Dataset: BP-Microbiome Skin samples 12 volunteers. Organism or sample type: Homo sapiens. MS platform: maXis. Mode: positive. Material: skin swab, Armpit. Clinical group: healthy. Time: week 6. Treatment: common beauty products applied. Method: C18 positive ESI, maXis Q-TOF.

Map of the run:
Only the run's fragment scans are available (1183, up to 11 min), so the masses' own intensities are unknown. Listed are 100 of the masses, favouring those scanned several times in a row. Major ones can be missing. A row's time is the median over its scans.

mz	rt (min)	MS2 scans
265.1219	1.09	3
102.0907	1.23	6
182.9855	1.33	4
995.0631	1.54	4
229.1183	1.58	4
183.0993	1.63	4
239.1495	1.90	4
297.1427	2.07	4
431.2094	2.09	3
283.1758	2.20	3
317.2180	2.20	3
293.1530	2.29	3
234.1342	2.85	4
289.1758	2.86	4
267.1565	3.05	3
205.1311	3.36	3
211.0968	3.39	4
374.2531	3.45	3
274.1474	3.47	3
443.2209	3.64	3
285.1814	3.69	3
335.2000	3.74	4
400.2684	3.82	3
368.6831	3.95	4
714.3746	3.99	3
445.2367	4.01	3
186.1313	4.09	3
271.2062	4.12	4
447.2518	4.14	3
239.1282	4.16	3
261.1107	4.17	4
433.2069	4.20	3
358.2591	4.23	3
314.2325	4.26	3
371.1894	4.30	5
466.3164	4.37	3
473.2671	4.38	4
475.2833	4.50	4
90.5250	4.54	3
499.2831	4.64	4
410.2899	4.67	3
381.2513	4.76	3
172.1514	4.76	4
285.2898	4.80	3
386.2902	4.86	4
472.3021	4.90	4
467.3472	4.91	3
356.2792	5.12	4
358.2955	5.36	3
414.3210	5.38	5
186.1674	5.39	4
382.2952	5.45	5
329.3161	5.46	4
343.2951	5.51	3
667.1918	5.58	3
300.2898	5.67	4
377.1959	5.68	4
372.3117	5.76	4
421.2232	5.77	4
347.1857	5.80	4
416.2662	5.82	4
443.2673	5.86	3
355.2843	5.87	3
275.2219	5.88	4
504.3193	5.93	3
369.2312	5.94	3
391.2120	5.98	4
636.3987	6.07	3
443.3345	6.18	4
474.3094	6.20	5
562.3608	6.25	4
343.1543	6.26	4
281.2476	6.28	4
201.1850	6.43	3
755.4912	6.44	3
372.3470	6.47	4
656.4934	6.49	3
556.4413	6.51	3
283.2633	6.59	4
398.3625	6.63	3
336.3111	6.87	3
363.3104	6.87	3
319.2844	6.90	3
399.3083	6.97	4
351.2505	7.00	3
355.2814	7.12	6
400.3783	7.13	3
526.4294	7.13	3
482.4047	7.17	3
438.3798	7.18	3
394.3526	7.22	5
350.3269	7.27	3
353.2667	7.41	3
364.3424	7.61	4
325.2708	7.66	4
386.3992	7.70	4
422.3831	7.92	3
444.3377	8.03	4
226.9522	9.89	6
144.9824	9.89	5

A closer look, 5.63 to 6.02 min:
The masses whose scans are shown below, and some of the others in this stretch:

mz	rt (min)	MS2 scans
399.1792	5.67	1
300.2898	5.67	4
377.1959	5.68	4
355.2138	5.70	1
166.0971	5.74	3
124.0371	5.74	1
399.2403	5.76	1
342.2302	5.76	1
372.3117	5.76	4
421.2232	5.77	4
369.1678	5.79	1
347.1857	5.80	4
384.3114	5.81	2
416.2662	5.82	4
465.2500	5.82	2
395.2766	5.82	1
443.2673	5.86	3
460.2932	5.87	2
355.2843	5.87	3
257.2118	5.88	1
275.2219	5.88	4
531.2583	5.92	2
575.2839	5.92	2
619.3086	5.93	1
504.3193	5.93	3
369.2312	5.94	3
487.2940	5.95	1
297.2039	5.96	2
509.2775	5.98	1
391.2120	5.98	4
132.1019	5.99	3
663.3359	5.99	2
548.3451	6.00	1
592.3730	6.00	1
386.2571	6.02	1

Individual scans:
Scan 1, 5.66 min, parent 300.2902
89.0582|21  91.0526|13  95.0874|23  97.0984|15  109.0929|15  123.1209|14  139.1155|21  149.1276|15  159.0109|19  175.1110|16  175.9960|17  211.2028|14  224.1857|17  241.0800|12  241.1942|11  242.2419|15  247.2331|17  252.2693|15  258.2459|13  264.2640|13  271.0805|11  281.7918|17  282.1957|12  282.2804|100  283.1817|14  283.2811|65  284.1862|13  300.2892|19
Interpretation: Composition C18H38NO2+; not identified further. Some main peaks are unassigned, so the spectrum may be mixed.

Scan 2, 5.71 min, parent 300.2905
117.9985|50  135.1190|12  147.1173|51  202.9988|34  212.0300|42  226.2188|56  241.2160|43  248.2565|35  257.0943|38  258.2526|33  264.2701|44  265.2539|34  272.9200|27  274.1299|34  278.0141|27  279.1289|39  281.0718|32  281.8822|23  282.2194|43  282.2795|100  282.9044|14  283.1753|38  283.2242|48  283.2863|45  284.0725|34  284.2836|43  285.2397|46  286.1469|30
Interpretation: Composition C18H38NO2+; not identified further. Some main peaks are unassigned, so the spectrum may be mixed.

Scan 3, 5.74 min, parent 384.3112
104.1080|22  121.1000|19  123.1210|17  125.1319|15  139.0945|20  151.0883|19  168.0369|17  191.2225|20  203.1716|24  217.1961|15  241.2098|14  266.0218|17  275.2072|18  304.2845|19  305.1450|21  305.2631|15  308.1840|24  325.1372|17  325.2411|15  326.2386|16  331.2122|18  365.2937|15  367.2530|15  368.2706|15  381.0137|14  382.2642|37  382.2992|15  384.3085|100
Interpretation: Composition C22H42NO4+; not identified further. This scan alone may not settle the call. Some main peaks are unassigned, so the spectrum may be mixed.

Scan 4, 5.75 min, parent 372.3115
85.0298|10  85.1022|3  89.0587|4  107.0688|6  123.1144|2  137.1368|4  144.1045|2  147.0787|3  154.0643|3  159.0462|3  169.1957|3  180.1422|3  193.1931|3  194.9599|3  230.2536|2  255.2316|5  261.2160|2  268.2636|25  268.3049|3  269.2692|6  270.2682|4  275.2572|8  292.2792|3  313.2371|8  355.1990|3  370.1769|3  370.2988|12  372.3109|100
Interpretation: Best ion formula, uncertain: C21H42NO4+. Likely class: Fatty Acyls.
Annotated peaks:
  85.0298 C4H5O2+
  85.1022 C6H13+
  107.0688 C4H11O3+
  169.1957 C12H25+
  193.1931 C14H25+
  255.2316 C16H31O2+
  268.2636 C17H34NO+
  275.2572 C16H35O3+ (C5H7NO lost)
  313.2371 C18H33O4+ (C3H9N lost)
  372.3109 C21H42NO4+ (precursor)

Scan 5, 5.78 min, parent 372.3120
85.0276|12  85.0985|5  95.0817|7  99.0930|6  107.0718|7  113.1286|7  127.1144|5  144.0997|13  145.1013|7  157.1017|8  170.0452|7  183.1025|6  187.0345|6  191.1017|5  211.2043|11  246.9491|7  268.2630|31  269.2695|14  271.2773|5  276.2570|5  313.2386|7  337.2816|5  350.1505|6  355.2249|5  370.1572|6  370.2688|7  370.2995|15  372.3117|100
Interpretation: Best ion formula, uncertain: C21H42NO4+. This scan alone may not settle the call.

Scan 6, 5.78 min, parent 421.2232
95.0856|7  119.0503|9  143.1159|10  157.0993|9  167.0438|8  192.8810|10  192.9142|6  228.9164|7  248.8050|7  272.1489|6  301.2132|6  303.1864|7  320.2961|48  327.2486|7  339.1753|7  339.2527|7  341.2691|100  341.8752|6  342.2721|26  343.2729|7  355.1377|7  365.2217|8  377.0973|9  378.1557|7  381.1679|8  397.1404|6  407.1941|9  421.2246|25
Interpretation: Best ion formula, uncertain: C18H38NaO7S+.

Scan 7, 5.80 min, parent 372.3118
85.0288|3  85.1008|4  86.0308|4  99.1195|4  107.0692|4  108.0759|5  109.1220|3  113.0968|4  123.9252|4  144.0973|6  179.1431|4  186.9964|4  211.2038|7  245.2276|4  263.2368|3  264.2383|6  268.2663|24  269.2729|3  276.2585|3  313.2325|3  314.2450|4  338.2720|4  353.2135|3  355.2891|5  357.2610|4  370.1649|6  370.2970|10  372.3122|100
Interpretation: Best ion formula, uncertain: C21H42NO4+. This scan alone may not settle the call.

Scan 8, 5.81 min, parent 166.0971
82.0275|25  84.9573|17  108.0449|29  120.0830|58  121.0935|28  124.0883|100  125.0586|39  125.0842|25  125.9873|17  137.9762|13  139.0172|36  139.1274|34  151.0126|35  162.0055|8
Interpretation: Best ion formula, uncertain: C8H12N3O+. This scan alone may not settle the call.

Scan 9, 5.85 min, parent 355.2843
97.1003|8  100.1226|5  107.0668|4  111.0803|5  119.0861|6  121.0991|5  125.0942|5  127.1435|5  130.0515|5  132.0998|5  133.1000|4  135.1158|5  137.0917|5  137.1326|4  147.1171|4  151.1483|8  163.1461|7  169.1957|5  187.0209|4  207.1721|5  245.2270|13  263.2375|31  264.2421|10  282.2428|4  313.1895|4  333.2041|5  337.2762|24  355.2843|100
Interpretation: Tentatively the lipid MG 18:2 (C21H38O4, [M+H]+).
Annotated peaks:
  97.1003 C7H13+
  111.0803 C7H11O+
  119.0861 C9H11+
  133.1000 C10H13+
  135.1158 C10H15+
  137.1326 C10H17+
  147.1171 C11H15+
  151.1483 C11H19+
  169.1957 C12H25+
  245.2270 C18H29+
  263.2375 C18H31O+ (C3H8O3 lost)
  337.2762 C21H37O3+ (H2O lost)
  355.2843 C21H39O4+ (precursor)

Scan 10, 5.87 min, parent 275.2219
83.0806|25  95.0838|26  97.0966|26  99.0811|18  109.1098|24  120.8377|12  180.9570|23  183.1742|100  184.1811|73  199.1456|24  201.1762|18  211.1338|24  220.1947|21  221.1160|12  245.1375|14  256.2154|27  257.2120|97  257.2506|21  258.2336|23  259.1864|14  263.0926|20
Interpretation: Tentatively the lipid MG 12:0 (C15H30O4, [M+H]+).

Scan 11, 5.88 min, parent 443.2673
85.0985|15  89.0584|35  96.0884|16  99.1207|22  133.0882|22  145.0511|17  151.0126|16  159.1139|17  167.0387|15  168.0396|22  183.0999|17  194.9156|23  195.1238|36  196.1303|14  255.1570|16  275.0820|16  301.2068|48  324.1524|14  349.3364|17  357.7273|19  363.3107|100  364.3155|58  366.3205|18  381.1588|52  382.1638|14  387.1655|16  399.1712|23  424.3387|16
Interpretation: Best ion formula, uncertain: C20H43O8S+.

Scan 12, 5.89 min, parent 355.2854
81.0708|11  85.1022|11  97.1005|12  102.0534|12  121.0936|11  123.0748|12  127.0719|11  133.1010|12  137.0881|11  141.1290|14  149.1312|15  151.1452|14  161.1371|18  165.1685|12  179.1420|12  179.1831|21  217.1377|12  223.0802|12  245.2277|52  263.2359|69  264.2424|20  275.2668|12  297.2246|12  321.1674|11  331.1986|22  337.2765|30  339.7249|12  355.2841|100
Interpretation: Likely the lipid MG 18:2 (C21H38O4, [M+H]+).

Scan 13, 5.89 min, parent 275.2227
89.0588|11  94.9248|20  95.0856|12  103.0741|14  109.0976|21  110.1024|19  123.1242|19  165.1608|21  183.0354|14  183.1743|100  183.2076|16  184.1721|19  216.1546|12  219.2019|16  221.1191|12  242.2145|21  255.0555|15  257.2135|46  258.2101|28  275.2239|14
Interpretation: Tentatively the lipid MG 12:0 (C15H30O4, [M+H]+). Some main peaks are unassigned, so the spectrum may be mixed.

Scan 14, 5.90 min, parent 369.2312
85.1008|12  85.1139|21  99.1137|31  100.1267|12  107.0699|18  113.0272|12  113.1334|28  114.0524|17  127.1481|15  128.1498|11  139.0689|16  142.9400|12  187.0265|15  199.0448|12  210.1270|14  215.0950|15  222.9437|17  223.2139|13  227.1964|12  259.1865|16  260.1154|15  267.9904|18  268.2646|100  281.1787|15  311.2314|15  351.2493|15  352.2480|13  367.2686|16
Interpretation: Low-mass fragments fit 127.1481 C9H19+, 113.1334 C8H17+, 107.0699 C4H11O3+, 85.1008 C6H13+. No confident formula. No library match.

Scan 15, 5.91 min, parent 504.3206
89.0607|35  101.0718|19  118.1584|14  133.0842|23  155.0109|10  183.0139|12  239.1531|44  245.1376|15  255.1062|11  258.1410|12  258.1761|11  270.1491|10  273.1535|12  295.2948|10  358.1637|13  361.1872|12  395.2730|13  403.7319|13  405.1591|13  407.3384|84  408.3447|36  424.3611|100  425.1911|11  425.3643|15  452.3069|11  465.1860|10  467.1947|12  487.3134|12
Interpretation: Best ion formula, uncertain: C22H50NO9S+. This scan alone may not settle the call.

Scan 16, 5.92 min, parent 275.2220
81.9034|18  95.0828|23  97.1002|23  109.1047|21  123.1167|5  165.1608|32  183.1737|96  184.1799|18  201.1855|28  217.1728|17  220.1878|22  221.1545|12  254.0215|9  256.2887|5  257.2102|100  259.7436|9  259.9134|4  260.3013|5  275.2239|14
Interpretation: Lipid MG 12:0 (C15H30O4, [M+H]+); chains and positions are not fixed. This scan alone may not settle the call.
Annotated peaks:
  97.1002 C7H13+
  123.1167 C9H15+
  183.1737 C12H23O+ (C3H8O3 lost)
  201.1855 C12H25O2+ (C3H6O2 lost)
  257.2102 C15H29O3+ (H2O lost)
  275.2239 C15H31O4+ (precursor)

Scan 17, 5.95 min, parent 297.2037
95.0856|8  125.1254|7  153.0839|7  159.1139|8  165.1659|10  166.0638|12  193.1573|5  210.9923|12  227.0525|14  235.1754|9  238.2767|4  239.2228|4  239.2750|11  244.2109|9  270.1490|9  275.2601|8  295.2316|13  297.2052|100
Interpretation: Elutes with scan 16, and together they fit one molecule, C15H30O4, as [M+H]+ there and [M+Na]+ here. That would make the ion C15H30NaO4+.

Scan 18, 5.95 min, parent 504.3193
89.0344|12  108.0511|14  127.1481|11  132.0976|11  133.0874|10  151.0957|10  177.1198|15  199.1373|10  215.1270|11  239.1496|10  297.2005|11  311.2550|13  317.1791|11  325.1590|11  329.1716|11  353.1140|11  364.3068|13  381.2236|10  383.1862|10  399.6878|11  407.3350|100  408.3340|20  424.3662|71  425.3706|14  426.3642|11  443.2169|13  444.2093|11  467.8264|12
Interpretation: Best ion formula, uncertain: C22H50NO9S+. This scan alone may not settle the call.

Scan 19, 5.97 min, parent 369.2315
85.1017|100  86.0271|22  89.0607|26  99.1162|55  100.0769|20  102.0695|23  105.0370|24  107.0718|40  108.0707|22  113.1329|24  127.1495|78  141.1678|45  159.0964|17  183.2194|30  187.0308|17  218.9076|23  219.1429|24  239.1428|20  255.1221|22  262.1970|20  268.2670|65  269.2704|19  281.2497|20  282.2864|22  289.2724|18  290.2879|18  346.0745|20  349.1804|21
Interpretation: Losses from the precursor: SO3 to 289.2724. Low-mass fragments fit 113.1329 C8H17+, 100.0769 C5H10NO+, 99.1162 C7H15+, 89.0607 C4H9O2+, 85.1017 C6H13+. Commonly read as 89.0607 (polyethylene glycol unit), though other structures fit. No confident formula. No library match.

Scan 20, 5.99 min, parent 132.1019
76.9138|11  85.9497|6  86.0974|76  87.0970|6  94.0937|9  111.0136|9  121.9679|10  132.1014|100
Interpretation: Tentatively Leucine, CC(C)CC(N)C(=O)O or a related isomer (C6H13NO2, [M+H]+). This scan alone may not settle the call.
Annotated peaks:
  86.0974 C5H12N+ (CH2O2 lost)
  132.1014 C6H14NO2+ (precursor)

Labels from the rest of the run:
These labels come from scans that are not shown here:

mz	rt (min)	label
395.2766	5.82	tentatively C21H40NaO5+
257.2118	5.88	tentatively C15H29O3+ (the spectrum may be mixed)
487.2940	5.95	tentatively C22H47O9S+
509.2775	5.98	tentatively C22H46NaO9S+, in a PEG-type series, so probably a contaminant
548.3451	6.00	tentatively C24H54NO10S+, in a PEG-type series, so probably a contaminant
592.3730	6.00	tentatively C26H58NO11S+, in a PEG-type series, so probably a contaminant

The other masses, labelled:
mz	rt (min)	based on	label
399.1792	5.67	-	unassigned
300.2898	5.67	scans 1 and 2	probably C18H38NO2+ (the spectrum may be mixed)
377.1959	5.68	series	probably an ethoxylated polymer, in a series 44.026 Da apart in neutral mass
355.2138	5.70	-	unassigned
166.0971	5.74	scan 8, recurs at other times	tentatively C8H12N3O+ (perhaps background, or a peak's tail)
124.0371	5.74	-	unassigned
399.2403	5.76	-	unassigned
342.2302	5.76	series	probably an ethoxylated polymer, in a series 44.026 Da apart in neutral mass
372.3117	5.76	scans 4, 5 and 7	tentatively C21H42NO4+
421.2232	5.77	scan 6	tentatively C18H38NaO7S+, in a PEG-type series, so probably a contaminant
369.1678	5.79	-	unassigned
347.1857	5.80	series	probably an ethoxylated polymer, in a series 44.026 Da apart in neutral mass
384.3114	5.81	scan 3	probably C22H42NO4+ (the spectrum may be mixed)
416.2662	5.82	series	probably an ethoxylated polymer, in a series 44.026 Da apart in neutral mass
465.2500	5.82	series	probably an ethoxylated polymer, in a series 44.026 Da apart in neutral mass
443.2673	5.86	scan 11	tentatively C20H43O8S+
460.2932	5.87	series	probably an ethoxylated polymer, in a series 44.026 Da apart in neutral mass
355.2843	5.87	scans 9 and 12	likely MG 18:2, C21H38O4 [M+H]+
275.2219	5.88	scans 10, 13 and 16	likely MG 12:0, C15H30O4 [M+H]+
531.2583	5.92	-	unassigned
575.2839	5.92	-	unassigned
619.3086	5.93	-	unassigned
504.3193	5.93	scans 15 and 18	tentatively C22H50NO9S+, in a PEG-type series, so probably a contaminant
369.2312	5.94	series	probably an ethoxylated polymer, in a series 44.026 Da apart in neutral mass
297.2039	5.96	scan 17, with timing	probably [M+Na]+ of the molecule that gives 275.2219 (likely MG 12:0)
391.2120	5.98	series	probably an ethoxylated polymer, in a series 44.026 Da apart in neutral mass
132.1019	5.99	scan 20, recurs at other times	tentatively Leucine or an isomer, C6H13NO2 [M+H]+ (perhaps background, or a peak's tail)
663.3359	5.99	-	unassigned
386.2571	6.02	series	probably an ethoxylated polymer, in a series 44.026 Da apart in neutral mass

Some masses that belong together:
- At 5.88 min, 2 masses probably come from one molecule, likely MG 12:0 (C15H30O4): 275.2219 [M+H]+ and 297.2039 [M+Na]+.